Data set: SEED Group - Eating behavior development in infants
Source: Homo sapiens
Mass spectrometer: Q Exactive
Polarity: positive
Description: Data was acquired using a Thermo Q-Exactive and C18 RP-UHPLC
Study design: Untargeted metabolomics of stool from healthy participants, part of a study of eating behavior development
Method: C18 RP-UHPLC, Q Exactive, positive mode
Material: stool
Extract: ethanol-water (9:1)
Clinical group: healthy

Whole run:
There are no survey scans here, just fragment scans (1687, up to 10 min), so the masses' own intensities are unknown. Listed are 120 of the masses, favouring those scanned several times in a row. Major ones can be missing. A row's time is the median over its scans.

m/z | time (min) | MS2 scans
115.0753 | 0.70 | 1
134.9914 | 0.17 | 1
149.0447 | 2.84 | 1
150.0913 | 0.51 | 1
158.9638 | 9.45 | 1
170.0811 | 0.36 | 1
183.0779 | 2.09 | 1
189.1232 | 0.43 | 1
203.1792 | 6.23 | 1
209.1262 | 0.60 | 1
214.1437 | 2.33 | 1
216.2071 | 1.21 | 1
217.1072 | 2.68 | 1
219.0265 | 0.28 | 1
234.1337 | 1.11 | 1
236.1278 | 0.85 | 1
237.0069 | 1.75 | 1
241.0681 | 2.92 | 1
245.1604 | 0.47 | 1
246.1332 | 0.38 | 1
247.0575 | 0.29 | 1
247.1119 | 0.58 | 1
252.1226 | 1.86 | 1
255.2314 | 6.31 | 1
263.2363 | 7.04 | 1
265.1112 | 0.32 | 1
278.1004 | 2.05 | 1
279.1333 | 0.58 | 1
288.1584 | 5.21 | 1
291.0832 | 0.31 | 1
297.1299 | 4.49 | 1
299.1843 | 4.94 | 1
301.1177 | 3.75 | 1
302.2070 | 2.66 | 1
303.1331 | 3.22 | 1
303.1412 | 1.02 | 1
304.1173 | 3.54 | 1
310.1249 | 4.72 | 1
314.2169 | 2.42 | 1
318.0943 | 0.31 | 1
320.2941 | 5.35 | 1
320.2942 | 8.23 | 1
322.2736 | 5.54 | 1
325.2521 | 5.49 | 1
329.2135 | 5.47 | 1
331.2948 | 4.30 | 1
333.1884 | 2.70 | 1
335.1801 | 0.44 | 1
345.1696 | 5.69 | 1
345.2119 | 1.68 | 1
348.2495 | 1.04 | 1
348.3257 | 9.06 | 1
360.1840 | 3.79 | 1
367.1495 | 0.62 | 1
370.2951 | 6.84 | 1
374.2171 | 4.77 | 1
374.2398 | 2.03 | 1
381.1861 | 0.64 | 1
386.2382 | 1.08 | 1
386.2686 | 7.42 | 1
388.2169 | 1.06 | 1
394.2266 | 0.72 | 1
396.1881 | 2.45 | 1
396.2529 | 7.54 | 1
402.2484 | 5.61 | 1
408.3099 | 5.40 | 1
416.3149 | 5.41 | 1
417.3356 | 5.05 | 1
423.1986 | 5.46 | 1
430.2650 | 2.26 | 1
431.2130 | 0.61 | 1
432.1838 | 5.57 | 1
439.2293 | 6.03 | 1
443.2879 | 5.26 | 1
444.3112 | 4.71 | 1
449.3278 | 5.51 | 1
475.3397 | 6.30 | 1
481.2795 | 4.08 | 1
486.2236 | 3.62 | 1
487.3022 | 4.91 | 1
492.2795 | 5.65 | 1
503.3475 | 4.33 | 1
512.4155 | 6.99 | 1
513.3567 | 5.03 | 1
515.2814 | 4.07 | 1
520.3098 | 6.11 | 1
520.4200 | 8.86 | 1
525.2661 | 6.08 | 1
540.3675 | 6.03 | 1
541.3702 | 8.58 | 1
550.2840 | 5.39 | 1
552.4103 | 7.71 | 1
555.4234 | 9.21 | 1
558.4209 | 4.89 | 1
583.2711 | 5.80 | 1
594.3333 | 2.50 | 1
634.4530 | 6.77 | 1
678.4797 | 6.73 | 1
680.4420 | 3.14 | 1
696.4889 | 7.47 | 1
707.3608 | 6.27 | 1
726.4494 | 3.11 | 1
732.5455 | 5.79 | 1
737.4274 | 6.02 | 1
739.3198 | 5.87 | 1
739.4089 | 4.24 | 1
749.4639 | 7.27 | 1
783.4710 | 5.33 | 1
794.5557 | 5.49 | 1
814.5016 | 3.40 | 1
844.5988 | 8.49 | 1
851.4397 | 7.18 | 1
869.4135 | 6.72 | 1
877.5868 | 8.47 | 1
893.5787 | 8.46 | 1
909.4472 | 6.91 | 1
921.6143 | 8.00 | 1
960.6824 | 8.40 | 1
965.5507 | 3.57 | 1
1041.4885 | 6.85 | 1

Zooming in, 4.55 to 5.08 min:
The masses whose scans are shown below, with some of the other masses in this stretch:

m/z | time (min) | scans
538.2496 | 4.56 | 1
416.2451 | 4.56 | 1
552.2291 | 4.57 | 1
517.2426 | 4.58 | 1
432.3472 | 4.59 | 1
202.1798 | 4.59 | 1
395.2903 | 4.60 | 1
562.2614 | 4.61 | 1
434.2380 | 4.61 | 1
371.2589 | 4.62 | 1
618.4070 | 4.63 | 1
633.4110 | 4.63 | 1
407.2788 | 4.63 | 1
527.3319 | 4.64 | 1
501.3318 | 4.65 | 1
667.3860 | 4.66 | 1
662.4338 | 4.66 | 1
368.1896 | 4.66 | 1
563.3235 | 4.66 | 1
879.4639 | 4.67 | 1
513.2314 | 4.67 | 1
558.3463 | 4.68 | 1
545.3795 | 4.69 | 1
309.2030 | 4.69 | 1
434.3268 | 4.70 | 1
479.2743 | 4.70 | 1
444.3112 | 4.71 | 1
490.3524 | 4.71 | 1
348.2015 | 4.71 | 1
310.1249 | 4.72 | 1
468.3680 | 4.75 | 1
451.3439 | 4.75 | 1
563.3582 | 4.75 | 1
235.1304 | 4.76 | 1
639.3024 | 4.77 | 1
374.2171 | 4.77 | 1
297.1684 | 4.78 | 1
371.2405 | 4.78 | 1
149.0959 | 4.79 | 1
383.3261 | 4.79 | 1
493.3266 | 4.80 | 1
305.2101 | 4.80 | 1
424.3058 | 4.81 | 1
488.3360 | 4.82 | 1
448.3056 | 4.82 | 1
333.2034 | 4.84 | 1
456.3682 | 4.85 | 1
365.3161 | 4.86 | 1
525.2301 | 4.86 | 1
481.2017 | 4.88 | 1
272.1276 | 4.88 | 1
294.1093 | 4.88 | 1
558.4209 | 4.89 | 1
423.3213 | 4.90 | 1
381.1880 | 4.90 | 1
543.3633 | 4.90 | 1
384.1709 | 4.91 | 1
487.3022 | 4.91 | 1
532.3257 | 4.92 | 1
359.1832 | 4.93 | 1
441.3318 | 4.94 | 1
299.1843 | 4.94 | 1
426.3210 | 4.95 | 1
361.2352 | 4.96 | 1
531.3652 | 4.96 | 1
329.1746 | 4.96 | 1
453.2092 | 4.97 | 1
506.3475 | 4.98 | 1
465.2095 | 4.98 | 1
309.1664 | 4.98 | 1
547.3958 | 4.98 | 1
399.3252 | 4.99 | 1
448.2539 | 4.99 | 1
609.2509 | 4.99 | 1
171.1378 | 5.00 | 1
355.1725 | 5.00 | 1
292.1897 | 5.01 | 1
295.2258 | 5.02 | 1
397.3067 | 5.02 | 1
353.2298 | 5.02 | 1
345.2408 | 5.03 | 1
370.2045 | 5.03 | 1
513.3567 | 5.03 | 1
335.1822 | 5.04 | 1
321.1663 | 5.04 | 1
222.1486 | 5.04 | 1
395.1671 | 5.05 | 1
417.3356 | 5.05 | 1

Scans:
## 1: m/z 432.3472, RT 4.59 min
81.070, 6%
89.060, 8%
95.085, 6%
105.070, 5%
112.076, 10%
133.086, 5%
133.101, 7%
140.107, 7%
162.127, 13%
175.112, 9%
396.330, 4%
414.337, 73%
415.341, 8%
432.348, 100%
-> Likely formula C27H45NO3 ([M+H]+, ion C27H46NO3+).
Assigned peaks:
- m/z 432.348 C27H46NO3+ (precursor)
- m/z 414.337 C27H44NO2+ loss of H2O
- m/z 175.112 C12H15O+
- m/z 162.127 C11H16N+
- m/z 140.107 C8H14NO+
- m/z 133.101 C10H13+
- m/z 112.076 C6H10NO+
- m/z 105.070 C8H9+
- m/z 95.085 C7H11+
- m/z 81.070 C6H9+
Chance of each structure for C27H45NO3 [M+H]+:
- 9% CC1CNC2C(C)C3C(CC4C5CCC6CC(O)CCC6(C)C5CCC43C)OC2(O)C1
- 3% Peimine, CC1CCC2N(C1)CC1C3CC4C(CC(O)C5CC(O)CCC54C)C3CCC1C2(C)O
- 88% something else

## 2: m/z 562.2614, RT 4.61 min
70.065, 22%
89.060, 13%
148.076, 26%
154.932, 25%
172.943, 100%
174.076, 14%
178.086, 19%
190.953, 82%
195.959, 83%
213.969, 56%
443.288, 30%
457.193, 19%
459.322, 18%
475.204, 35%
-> By mass alone: 89.060 C4H9O2+, 70.065 C4H8N+.

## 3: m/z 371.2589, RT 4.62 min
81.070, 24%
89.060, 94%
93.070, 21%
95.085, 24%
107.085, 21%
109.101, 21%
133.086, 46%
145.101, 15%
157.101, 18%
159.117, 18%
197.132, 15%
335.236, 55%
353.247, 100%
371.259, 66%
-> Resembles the [M+H-H2O]+ spectrum of Deoxycholic acid (CC(CCC(=O)O)C1CCC2C3CCC4CC(O)CCC4(C)C3CC(O)C12C, m/z 375.2894); the precursor differs by -H4. 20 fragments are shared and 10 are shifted. That gives C24H35O3+. The link is tentative.
Assigned peaks:
- m/z 371.259 C24H35O3+ (precursor)
- m/z 353.247 C24H33O2+ loss of H2O
- m/z 335.236 C24H31O+ loss of 2 H2O
- m/z 197.132 C15H17+
- m/z 159.117 C12H15+
- m/z 157.101 C12H13+
- m/z 145.101 C11H13+
- m/z 109.101 C8H13+
- m/z 107.085 C8H11+
- m/z 95.085 C7H11+
- m/z 93.070 C7H9+
- m/z 81.070 C6H9+

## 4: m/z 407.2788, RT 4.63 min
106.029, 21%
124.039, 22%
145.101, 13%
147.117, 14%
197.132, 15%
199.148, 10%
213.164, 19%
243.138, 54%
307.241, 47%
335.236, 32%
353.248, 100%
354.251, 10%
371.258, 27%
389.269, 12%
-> [M+H]+, C24H38O5, C(=O)(O)CCC(C)C1CCC2C3C(O)CC4CC(O)CCC4(C)C3CC(=O)C12C, 3-alpha-7-beta-12-keto [level 2]. (Steroids and steroid derivatives).
Assigned peaks:
- m/z 389.269 C24H37O4+ loss of H2O
- m/z 371.258 C24H35O3+ loss of 2 H2O
- m/z 353.248 C24H33O2+ loss of 3 H2O
- m/z 335.236 C24H31O+
- m/z 307.241 C23H31+
- m/z 213.164 C16H21+
- m/z 199.148 C15H19+
- m/z 197.132 C15H17+
- m/z 147.117 C11H15+
- m/z 145.101 C11H13+

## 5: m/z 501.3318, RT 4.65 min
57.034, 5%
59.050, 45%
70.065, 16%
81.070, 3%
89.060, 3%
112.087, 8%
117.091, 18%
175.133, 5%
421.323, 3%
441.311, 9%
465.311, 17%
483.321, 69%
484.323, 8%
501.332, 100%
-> The ion is C29H45N2O5+.
Assigned peaks:
- m/z 501.332 C29H45N2O5+ (precursor)
- m/z 483.321 C29H43N2O4+ loss of H2O
- m/z 465.311 C29H41N2O3+ loss of 2 H2O
- m/z 441.311 C27H41N2O3+ loss of C2H4O2
- m/z 421.323 C28H41N2O+ loss of CH4O4
- m/z 175.133 C9H19O3+
- m/z 117.091 C6H13O2+
- m/z 81.070 C6H9+
- m/z 70.065 C4H8N+
- m/z 59.050 C3H7O+
- m/z 57.034 C3H5O+

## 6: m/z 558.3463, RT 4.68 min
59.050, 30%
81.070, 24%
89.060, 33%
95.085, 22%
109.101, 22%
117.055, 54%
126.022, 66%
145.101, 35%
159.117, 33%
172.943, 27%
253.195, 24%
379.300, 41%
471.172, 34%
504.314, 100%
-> Likely formula C29H51NO7S ([M+H]+, ion C29H52NO7S+). Class: Steroids and steroid derivatives.
Assigned peaks:
- m/z 504.314 C29H46NO4S+ loss of 3 H2O
- m/z 379.300 C27H39O+
- m/z 253.195 C19H25+
- m/z 159.117 C12H15+
- m/z 145.101 C11H13+
- m/z 126.022 C2H8NO3S+
- m/z 117.055 C5H9O3+
- m/z 109.101 C8H13+
- m/z 95.085 C7H11+
- m/z 81.070 C6H9+
- m/z 59.050 C3H7O+

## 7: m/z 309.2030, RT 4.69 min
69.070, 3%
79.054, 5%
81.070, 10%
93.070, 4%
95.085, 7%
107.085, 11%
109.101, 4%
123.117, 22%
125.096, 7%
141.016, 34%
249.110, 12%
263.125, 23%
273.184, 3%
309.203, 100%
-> Likely formula C16H30O4 ([M+Na]+, ion C16H30NaO4+).
Assigned peaks:
- m/z 309.203 C16H30NaO4+ (precursor)
- m/z 141.016 C4H6NaO4+
- m/z 125.096 C8H13O+
- m/z 123.117 C9H15+
- m/z 109.101 C8H13+
- m/z 107.085 C8H11+
- m/z 95.085 C7H11+
- m/z 93.070 C7H9+
- m/z 81.070 C6H9+
- m/z 79.054 C6H7+
- m/z 69.070 C5H9+

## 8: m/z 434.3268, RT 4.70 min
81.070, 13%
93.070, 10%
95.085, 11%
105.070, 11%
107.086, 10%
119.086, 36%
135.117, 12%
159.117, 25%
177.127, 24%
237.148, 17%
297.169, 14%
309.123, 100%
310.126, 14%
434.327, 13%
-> Best ion formula, uncertain: C26H44NO4+.
Assigned peaks:
- m/z 434.327 C26H44NO4+ (precursor)
- m/z 237.148 C14H21O3+
- m/z 177.127 C12H17O+
- m/z 159.117 C12H15+
- m/z 135.117 C10H15+
- m/z 119.086 C9H11+
- m/z 107.086 C8H11+
- m/z 105.070 C8H9+
- m/z 95.085 C7H11+
- m/z 93.070 C7H9+
- m/z 81.070 C6H9+

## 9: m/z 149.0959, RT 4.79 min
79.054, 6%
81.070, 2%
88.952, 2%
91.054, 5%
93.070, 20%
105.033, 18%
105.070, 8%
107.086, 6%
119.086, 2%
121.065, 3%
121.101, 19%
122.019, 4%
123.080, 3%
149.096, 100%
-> The ion is C10H13O+.
Assigned peaks:
- m/z 149.096 C10H13O+ (precursor)
- m/z 123.080 C8H11O+ loss of C2H2
- m/z 121.101 C9H13+ loss of CO
- m/z 121.065 C8H9O+ loss of C2H4
- m/z 119.086 C9H11+ loss of CH2O
- m/z 107.086 C8H11+ loss of C2H2O
- m/z 105.070 C8H9+ loss of C2H4O
- m/z 105.033 C7H5O+ loss of C3H8
- m/z 93.070 C7H9+ loss of C3H4O
- m/z 91.054 C7H7+ loss of C3H6O
- m/z 81.070 C6H9+ loss of C4H4O
- m/z 79.054 C6H7+ loss of C4H6O

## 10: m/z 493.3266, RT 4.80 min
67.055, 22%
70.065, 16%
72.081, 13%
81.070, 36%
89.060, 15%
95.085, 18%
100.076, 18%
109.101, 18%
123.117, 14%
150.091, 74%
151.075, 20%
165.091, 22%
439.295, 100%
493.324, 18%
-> Best ion formula, uncertain: C27H45N2O6+.
Assigned peaks:
- m/z 493.324 C27H45N2O6+ (precursor)
- m/z 439.295 C27H39N2O3+ loss of 3 H2O
- m/z 165.091 C10H13O2+
- m/z 151.075 C9H11O2+
- m/z 150.091 C9H12NO+
- m/z 123.117 C9H15+
- m/z 109.101 C8H13+
- m/z 100.076 C5H10NO+
- m/z 95.085 C7H11+
- m/z 81.070 C6H9+
- m/z 72.081 C4H10N+
- m/z 70.065 C4H8N+
- m/z 67.055 C5H7+

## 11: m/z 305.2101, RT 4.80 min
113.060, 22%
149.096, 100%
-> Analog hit: 5'-Carboxy-alpha-chromanol | Cc1c(C)c2c(c(C)c1O)CCC(C)(CCCC(C)C(=O)O)O2 | [M+H]+ | delta -15.9949 | -O. (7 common, 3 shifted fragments) So [M+H]+ of C19H28O3. Reads as one oxygen fewer (a deoxy form). The scaffold is a hypothesis.
Assigned peaks:
- m/z 149.096 C10H13O+

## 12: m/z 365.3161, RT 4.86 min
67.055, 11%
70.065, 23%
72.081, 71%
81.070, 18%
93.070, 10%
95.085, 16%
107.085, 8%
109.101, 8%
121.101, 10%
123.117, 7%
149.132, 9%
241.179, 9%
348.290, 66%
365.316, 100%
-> The ion is C22H41N2O2+.
Assigned peaks:
- m/z 365.316 C22H41N2O2+ (precursor)
- m/z 348.290 C22H38NO2+ loss of NH3
- m/z 149.132 C11H17+
- m/z 123.117 C9H15+
- m/z 121.101 C9H13+
- m/z 109.101 C8H13+
- m/z 107.085 C8H11+
- m/z 95.085 C7H11+
- m/z 93.070 C7H9+
- m/z 81.070 C6H9+
- m/z 72.081 C4H10N+
- m/z 70.065 C4H8N+
- m/z 67.055 C5H7+

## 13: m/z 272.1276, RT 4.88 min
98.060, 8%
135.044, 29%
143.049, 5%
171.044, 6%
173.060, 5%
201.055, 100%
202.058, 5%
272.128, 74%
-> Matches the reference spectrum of Piperyline. Formula C16H17NO3, ion [M+H]+, structure O=C(C=CC=Cc1ccc2c(c1)OCO2)N1CCCC1. A positional isomer or stereoisomer could give the same spectrum. Belongs to Organoheterocyclic compounds > Benzodioxoles.
Assigned peaks:
- m/z 272.128 C16H18NO3+ (precursor)
- m/z 201.055 C12H9O3+ loss of C4H9N
- m/z 173.060 C11H9O2+ loss of C5H9NO
- m/z 171.044 C11H7O2+
- m/z 143.049 C10H7O+
- m/z 135.044 C8H7O2+
- m/z 98.060 C5H8NO+

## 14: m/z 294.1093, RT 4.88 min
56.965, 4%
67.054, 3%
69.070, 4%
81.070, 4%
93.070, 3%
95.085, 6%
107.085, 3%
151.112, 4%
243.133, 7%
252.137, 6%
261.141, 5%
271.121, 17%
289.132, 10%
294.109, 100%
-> Elutes with scan 13, and together they fit one molecule, C16H17NO3, as [M+H]+ there and [M+Na]+ here. Without that clue: By mass alone: 151.112 C10H15O+, 107.085 C8H11+, 95.085 C7H11+, 93.070 C7H9+, 81.070 C6H9+, 69.070 C5H9+, 67.054 C5H7+.

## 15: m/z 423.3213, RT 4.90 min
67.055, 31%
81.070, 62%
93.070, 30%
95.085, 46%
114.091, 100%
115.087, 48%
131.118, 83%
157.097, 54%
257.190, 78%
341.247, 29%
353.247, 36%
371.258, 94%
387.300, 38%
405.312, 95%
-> Best ion formula, uncertain: C24H43N2O4+.
Assigned peaks:
- m/z 405.312 C24H41N2O3+ loss of H2O
- m/z 387.300 C24H39N2O2+ loss of 2 H2O
- m/z 341.247 C23H33O2+
- m/z 157.097 C7H13N2O2+
- m/z 131.118 C6H15N2O+
- m/z 115.087 C5H11N2O+
- m/z 114.091 C6H12NO+
- m/z 95.085 C7H11+
- m/z 93.070 C7H9+
- m/z 81.070 C6H9+
- m/z 67.055 C5H7+

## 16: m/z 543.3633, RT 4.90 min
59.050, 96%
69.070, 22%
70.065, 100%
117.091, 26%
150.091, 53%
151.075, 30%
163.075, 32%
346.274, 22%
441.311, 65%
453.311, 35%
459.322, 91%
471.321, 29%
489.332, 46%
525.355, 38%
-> Best ion formula, uncertain: C28H51N2O8+.
Assigned peaks:
- m/z 525.355 C28H49N2O7+ loss of H2O
- m/z 489.332 C28H45N2O5+ loss of 3 H2O
- m/z 471.321 C28H43N2O4+
- m/z 459.322 C27H43N2O4+
- m/z 453.311 C28H41N2O3+
- m/z 441.311 C27H41N2O3+
- m/z 346.274 C22H36NO2+
- m/z 163.075 C10H11O2+
- m/z 151.075 C9H11O2+
- m/z 150.091 C9H12NO+
- m/z 117.091 C6H13O2+
- m/z 70.065 C4H8N+
- m/z 69.070 C5H9+
- m/z 59.050 C3H7O+

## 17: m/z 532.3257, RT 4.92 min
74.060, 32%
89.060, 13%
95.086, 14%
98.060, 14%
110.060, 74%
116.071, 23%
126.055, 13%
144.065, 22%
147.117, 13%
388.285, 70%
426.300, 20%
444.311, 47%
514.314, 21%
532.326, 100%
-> Best ion formula, uncertain: C30H46NO7+.
Assigned peaks:
- m/z 532.326 C30H46NO7+ (precursor)
- m/z 514.314 C30H44NO6+ loss of H2O
- m/z 444.311 C27H42NO4+ loss of C3H4O3
- m/z 426.300 C27H40NO3+
- m/z 388.285 C24H38NO3+
- m/z 147.117 C11H15+
- m/z 144.065 C6H10NO3+
- m/z 126.055 C6H8NO2+
- m/z 116.071 C5H10NO2+
- m/z 110.060 C6H8NO+
- m/z 98.060 C5H8NO+
- m/z 95.086 C7H11+
- m/z 74.060 C3H8NO+

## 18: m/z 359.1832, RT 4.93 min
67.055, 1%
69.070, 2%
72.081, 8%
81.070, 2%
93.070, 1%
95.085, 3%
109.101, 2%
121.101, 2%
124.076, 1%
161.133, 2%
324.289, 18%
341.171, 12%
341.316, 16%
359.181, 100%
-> Best ion formula, uncertain: C19H28NaO5+.

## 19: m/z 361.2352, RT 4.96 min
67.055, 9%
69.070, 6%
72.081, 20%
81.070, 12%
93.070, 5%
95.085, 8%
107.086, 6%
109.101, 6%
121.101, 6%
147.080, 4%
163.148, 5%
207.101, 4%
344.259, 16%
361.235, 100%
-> By mass alone: 163.148 C12H19+, 121.101 C9H13+, 109.101 C8H13+, 107.086 C8H11+, 95.085 C7H11+, 93.070 C7H9+, 81.070 C6H9+, 72.081 C4H10N+, 69.070 C5H9+, 67.055 C5H7+.

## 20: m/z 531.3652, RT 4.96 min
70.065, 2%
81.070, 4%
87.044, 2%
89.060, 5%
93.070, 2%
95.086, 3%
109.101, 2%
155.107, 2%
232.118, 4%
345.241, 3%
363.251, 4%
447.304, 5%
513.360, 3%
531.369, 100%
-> By mass alone: 155.107 C9H15O2+, 109.101 C8H13+, 95.086 C7H11+, 93.070 C7H9+, 89.060 C4H9O2+, 87.044 C4H7O2+, 81.070 C6H9+, 70.065 C4H8N+.

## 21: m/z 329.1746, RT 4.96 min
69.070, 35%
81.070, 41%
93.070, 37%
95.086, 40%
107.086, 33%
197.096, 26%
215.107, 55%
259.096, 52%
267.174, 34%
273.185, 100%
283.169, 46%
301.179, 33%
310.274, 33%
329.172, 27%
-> The ion is C20H25O4+.
Assigned peaks:
- m/z 329.172 C20H25O4+ (precursor)
- m/z 301.179 C19H25O3+ loss of CO
- m/z 283.169 C19H23O2+ loss of CH2O2
- m/z 273.185 C18H25O2+ loss of C2O2
- m/z 267.174 C19H23O+ loss of CH2O3
- m/z 259.096 C15H15O4+ loss of C5H10
- m/z 215.107 C14H15O2+
- m/z 197.096 C14H13O+
- m/z 107.086 C8H11+
- m/z 95.086 C7H11+
- m/z 93.070 C7H9+
- m/z 81.070 C6H9+
- m/z 69.070 C5H9+

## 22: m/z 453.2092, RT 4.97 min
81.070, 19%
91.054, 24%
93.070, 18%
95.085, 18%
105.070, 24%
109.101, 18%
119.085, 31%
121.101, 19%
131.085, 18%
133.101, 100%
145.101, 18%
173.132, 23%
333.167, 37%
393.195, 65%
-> By mass alone: 173.132 C13H17+, 145.101 C11H13+, 133.101 C10H13+, 131.085 C10H11+, 121.101 C9H13+, 119.085 C9H11+, 109.101 C8H13+, 105.070 C8H9+, 95.085 C7H11+, 93.070 C7H9+, 91.054 C7H7+, 81.070 C6H9+.

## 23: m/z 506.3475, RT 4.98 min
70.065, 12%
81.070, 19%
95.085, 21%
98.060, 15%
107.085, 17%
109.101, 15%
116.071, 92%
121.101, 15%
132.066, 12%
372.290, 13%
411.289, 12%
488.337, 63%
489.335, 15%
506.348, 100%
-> Best ion formula, uncertain: C29H48NO6+.
Assigned peaks:
- m/z 506.348 C29H48NO6+ (precursor)
- m/z 488.337 C29H46NO5+ loss of H2O
- m/z 411.289 C27H39O3+
- m/z 372.290 C24H38NO2+
- m/z 132.066 C5H10NO3+
- m/z 121.101 C9H13+
- m/z 116.071 C5H10NO2+
- m/z 109.101 C8H13+
- m/z 107.085 C8H11+
- m/z 98.060 C5H8NO+
- m/z 95.085 C7H11+
- m/z 81.070 C6H9+
- m/z 70.065 C4H8N+

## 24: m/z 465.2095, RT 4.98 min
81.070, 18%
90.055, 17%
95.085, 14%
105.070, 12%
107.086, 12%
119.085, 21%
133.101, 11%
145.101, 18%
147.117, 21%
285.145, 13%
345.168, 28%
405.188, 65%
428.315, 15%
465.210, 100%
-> Mass differences fit C2H4O2 to 405.188, C6H12O6 to 285.145. By mass alone: 147.117 C11H15+, 145.101 C11H13+, 133.101 C10H13+, 119.085 C9H11+, 107.086 C8H11+, 105.070 C8H9+, 95.085 C7H11+, 90.055 C3H8NO2+, 81.070 C6H9+.

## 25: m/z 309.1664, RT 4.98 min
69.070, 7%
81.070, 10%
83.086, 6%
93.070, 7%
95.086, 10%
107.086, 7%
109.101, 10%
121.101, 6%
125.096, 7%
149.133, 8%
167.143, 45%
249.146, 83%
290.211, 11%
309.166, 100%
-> Best ion formula, uncertain: C15H26NaO5+. A better scan would help confirm this.
Assigned peaks:
- m/z 309.166 C15H26NaO5+ (precursor)
- m/z 249.146 C13H22NaO3+ loss of C2H4O2
- m/z 167.143 C11H19O+
- m/z 149.133 C11H17+
- m/z 125.096 C8H13O+
- m/z 121.101 C9H13+
- m/z 109.101 C8H13+
- m/z 107.086 C8H11+
- m/z 95.086 C7H11+
- m/z 93.070 C7H9+
- m/z 83.086 C6H11+
- m/z 81.070 C6H9+
- m/z 69.070 C5H9+

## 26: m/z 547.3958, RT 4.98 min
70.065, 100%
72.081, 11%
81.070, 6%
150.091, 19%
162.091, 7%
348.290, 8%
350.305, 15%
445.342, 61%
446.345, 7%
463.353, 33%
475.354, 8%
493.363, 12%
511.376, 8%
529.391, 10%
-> Mass differences fit 3 H2O to 493.363. By mass alone: 150.091 C9H12NO+, 81.070 C6H9+, 72.081 C4H10N+, 70.065 C4H8N+. Candidate ion formulas, none certain: C28H55N2O8+, score 0.32.

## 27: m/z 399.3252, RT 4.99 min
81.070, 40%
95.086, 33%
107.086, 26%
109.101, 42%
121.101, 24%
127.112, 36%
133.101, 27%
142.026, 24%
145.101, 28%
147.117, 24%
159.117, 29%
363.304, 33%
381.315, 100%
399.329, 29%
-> Mass differences fit H2O to 381.315, 2 H2O to 363.304. By mass alone: 159.117 C12H15+, 147.117 C11H15+, 145.101 C11H13+, 133.101 C10H13+, 127.112 C8H15O+, 121.101 C9H13+, 109.101 C8H13+, 107.086 C8H11+, 95.086 C7H11+, 81.070 C6H9+.

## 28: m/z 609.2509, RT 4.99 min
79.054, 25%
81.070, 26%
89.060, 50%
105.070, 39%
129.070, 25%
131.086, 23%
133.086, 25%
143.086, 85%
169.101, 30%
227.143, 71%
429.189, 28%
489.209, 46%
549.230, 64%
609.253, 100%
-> Likely formula C28H42O13 ([M+Na]+, ion C28H42NaO13+).
Assigned peaks:
- m/z 609.253 C28H42NaO13+ (precursor)
- m/z 549.230 C26H38NaO11+ loss of C2H4O2
- m/z 489.209 C24H34NaO9+
- m/z 429.189 C22H30NaO7+
- m/z 227.143 C16H19O+
- m/z 169.101 C13H13+
- m/z 143.086 C11H11+
- m/z 133.086 C6H13O3+
- m/z 131.086 C10H11+
- m/z 129.070 C10H9+
- m/z 105.070 C8H9+
- m/z 89.060 C4H9O2+
- m/z 81.070 C6H9+
- m/z 79.054 C6H7+

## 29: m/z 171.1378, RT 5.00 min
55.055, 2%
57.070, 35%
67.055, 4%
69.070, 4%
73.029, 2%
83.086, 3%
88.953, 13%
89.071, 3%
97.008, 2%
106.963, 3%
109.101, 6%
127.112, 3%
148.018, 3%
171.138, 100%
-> Tentatively 2-hydroxyethyl octanoate, CCCCCCCC(=O)OCCO or a related isomer (C10H20O3, [M+H-H2O]+).
Assigned peaks:
- m/z 171.138 C10H19O2+ (precursor)
- m/z 127.112 C8H15O+ loss of C2H4O
- m/z 109.101 C8H13+ loss of C2H6O2
- m/z 83.086 C6H11+ loss of C4H8O2
- m/z 73.029 C3H5O2+ loss of C7H14
- m/z 69.070 C5H9+
- m/z 67.055 C5H7+
- m/z 57.070 C4H9+
- m/z 55.055 C4H7+
Chance of each structure for C10H20O3 [M+H-H2O]+:
- 37% 2-hydroxyethyl octanoate, CCCCCCCC(=O)OCCO
- 63% something else

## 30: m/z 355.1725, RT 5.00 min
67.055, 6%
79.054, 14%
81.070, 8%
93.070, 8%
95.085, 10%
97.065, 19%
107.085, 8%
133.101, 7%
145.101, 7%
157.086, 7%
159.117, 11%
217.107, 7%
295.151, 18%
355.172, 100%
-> Likely formula C16H28O7 ([M+Na]+, ion C16H28NaO7+).
Assigned peaks:
- m/z 355.172 C16H28NaO7+ (precursor)
- m/z 295.151 C14H24NaO5+ loss of C2H4O2
- m/z 217.107 C10H17O5+
- m/z 159.117 C12H15+
- m/z 157.086 C8H13O3+
- m/z 145.101 C11H13+
- m/z 133.101 C10H13+
- m/z 107.085 C8H11+
- m/z 97.065 C6H9O+
- m/z 95.085 C7H11+
- m/z 93.070 C7H9+
- m/z 81.070 C6H9+
- m/z 79.054 C6H7+
- m/z 67.055 C5H7+

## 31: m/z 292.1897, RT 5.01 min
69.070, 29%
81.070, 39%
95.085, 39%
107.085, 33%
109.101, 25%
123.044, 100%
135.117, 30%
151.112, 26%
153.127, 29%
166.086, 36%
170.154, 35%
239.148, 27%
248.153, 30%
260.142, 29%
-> Likely formula C17H25NO3 ([M+H]+, ion C17H26NO3+). A better scan would help confirm this.
Assigned peaks:
- m/z 170.154 C10H20NO+
- m/z 166.086 C9H12NO2+
- m/z 153.127 C10H17O+
- m/z 151.112 C10H15O+
- m/z 135.117 C10H15+
- m/z 123.044 C7H7O2+
- m/z 109.101 C8H13+
- m/z 107.085 C8H11+
- m/z 95.085 C7H11+
- m/z 81.070 C6H9+
- m/z 69.070 C5H9+
Chance of each structure for C17H25NO3 [M+H]+:
- 48% N-[(3,4-dihydroxyphenyl)methyl]-8-methylnon-6-enamide, CC(C)C=CCCCCC(=O)NCc1ccc(O)c(O)c1
- 52% something else

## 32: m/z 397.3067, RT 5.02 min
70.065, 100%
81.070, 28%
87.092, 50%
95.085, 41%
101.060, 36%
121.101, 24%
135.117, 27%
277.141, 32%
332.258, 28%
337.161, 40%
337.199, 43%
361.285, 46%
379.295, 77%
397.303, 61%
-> Best ion formula, uncertain: C22H41N2O4+.
Assigned peaks:
- m/z 397.303 C22H41N2O4+ (precursor)
- m/z 379.295 C22H39N2O3+ loss of H2O
- m/z 361.285 C22H37N2O2+ loss of 2 H2O
- m/z 332.258 C21H34NO2+
- m/z 135.117 C10H15+
- m/z 121.101 C9H13+
- m/z 101.060 C5H9O2+
- m/z 95.085 C7H11+
- m/z 87.092 C4H11N2+
- m/z 81.070 C6H9+
- m/z 70.065 C4H8N+

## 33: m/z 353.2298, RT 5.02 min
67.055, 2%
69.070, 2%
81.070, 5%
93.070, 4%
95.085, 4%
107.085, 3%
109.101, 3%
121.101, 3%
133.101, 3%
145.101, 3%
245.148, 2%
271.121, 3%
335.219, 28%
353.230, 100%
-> Mass differences fit H2O to 335.219. By mass alone: 145.101 C11H13+, 133.101 C10H13+, 121.101 C9H13+, 109.101 C8H13+, 107.085 C8H11+, 95.085 C7H11+, 93.070 C7H9+, 81.070 C6H9+, 69.070 C5H9+, 67.055 C5H7+. Candidate ion formulas, none certain: C18H34NaO5+, score 0.17.

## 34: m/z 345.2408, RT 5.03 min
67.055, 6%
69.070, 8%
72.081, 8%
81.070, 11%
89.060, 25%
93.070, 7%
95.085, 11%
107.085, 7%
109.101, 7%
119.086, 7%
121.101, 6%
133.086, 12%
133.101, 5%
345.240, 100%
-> By mass alone: 133.101 C10H13+, 133.086 C6H13O3+, 121.101 C9H13+, 119.086 C9H11+, 109.101 C8H13+, 107.085 C8H11+, 95.085 C7H11+, 93.070 C7H9+, 89.060 C4H9O2+, 81.070 C6H9+, 72.081 C4H10N+, 69.070 C5H9+, 67.055 C5H7+.

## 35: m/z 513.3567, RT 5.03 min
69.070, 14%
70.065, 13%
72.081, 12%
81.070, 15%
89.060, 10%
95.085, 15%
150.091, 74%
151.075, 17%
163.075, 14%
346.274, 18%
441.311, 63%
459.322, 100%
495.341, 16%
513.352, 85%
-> By mass alone: 150.091 C9H12NO+, 95.085 C7H11+, 89.060 C4H9O2+, 81.070 C6H9+, 72.081 C4H10N+, 70.065 C4H8N+, 69.070 C5H9+.

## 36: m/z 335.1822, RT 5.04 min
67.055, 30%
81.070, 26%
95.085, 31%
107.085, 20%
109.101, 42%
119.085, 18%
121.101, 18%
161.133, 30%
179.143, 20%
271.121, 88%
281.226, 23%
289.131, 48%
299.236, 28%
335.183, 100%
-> Likely formula C17H28O5 ([M+Na]+, ion C17H28NaO5+). Another ion of the same compound would help confirm this.
Assigned peaks:
- m/z 335.183 C17H28NaO5+ (precursor)
- m/z 179.143 C12H19O+
- m/z 161.133 C12H17+
- m/z 121.101 C9H13+
- m/z 119.085 C9H11+
- m/z 109.101 C8H13+
- m/z 107.085 C8H11+
- m/z 95.085 C7H11+
- m/z 81.070 C6H9+
- m/z 67.055 C5H7+

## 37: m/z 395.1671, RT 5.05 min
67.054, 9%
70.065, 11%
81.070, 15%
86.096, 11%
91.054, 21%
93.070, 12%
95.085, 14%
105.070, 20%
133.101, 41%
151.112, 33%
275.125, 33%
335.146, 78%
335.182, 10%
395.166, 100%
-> Mass differences fit C2H4O2 to 335.146. By mass alone: 133.101 C10H13+, 105.070 C8H9+, 95.085 C7H11+, 93.070 C7H9+, 91.054 C7H7+, 86.096 C5H12N+, 81.070 C6H9+, 70.065 C4H8N+, 67.054 C5H7+.

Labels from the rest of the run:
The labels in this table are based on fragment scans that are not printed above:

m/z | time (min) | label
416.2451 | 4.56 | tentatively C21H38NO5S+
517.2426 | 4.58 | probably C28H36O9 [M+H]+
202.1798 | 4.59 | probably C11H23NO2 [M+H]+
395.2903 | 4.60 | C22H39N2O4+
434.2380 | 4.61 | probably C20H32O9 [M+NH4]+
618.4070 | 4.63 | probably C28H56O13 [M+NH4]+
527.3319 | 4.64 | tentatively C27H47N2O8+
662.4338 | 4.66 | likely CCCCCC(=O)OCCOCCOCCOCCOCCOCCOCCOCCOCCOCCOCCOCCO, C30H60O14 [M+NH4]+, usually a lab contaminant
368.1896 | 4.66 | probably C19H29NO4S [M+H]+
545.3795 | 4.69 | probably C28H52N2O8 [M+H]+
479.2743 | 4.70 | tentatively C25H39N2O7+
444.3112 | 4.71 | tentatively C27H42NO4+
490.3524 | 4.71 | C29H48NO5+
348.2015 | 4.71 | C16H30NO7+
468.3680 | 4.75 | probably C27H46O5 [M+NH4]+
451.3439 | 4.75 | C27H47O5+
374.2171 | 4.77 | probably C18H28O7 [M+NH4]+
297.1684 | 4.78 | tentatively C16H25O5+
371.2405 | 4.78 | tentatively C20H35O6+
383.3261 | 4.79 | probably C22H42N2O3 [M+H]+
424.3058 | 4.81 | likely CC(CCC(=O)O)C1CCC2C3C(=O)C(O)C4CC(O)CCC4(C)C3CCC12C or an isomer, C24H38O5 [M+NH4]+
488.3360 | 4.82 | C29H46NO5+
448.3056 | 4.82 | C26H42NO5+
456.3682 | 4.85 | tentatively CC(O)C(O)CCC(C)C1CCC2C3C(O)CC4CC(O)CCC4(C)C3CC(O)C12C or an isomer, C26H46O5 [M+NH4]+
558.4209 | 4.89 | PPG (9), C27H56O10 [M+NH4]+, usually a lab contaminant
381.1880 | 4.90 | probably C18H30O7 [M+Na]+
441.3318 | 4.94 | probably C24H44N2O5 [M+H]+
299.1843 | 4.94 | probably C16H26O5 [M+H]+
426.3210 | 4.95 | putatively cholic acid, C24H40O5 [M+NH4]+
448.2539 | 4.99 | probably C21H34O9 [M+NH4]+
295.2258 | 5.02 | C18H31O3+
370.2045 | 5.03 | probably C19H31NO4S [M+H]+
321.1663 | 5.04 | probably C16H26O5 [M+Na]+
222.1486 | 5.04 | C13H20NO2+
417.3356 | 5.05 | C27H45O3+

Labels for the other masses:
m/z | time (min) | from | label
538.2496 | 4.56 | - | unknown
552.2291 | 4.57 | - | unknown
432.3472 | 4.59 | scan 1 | probably C27H45NO3 [M+H]+
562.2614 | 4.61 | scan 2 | unknown
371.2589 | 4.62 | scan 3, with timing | probably [M+H-2H2O]+ of the molecule that gives 407.2788 (putatively 3-alpha-7-beta-12-keto)
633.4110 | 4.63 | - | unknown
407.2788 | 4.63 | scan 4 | putatively 3-alpha-7-beta-12-keto, C24H38O5 [M+H]+
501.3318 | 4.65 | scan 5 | C29H45N2O5+
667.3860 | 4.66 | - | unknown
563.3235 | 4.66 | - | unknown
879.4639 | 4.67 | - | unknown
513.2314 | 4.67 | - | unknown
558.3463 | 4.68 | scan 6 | probably C29H51NO7S [M+H]+
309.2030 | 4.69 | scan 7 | probably C16H30O4 [M+Na]+
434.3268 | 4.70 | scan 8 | tentatively C26H44NO4+
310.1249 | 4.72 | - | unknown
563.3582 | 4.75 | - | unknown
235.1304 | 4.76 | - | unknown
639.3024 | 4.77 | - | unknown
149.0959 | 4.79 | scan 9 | C10H13O+
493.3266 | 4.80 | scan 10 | tentatively C27H45N2O6+
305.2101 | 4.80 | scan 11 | probably C19H28O3 [M+H]+
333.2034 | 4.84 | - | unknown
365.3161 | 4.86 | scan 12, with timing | probably [M+H-H2O]+ of the molecule that gives 383.3261 (C22H42N2O3)
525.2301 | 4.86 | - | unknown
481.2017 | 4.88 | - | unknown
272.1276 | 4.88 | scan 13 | putatively Piperyline, C16H17NO3 [M+H]+
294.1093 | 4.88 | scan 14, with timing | probably [M+Na]+ of the molecule that gives 272.1276 (putatively Piperyline)
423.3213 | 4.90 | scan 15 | tentatively C24H43N2O4+
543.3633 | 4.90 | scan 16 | tentatively C28H51N2O8+
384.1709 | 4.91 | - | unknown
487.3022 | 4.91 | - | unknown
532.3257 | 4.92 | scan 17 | tentatively C30H46NO7+
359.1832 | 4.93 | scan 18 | tentatively C19H28NaO5+
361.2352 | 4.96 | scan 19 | unknown
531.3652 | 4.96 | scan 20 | unknown
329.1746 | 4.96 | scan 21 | C20H25O4+
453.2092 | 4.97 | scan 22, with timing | probably [M+Na]+ of the molecule that gives 448.2539 (C21H34O9)
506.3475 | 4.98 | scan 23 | tentatively C29H48NO6+
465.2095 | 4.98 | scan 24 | unknown
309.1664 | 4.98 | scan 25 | tentatively C15H26NaO5+
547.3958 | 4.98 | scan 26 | unknown
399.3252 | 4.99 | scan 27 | unknown
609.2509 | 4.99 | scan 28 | probably C28H42O13 [M+Na]+
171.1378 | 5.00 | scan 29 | tentatively 2-hydroxyethyl octanoate or an isomer, C10H20O3 [M+H-H2O]+
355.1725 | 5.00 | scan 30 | probably C16H28O7 [M+Na]+
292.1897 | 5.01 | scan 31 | probably C17H25NO3 [M+H]+
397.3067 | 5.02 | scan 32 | tentatively C22H41N2O4+
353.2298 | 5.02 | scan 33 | unknown
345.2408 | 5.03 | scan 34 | unknown
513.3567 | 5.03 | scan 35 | unknown
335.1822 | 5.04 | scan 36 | probably C17H28O5 [M+Na]+
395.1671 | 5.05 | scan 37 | unknown

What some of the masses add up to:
- At 4.63 min, 2 masses probably come from one molecule, putatively 3-alpha-7-beta-12-keto (C24H38O5): 407.2788 [M+H]+ and 371.2589 [M+H-2H2O]+.
- At 4.79 min, 2 masses probably come from one molecule, C22H42N2O3: 383.3261 [M+H]+ and 365.3161 [M+H-H2O]+.
- At 4.88 min, 2 masses probably come from one molecule, putatively Piperyline (C16H17NO3): 272.1276 [M+H]+ and 294.1093 [M+Na]+.
- At 4.99 min, 2 masses probably come from one molecule, C21H34O9: 448.2539 [M+NH4]+ and 453.2092 [M+Na]+.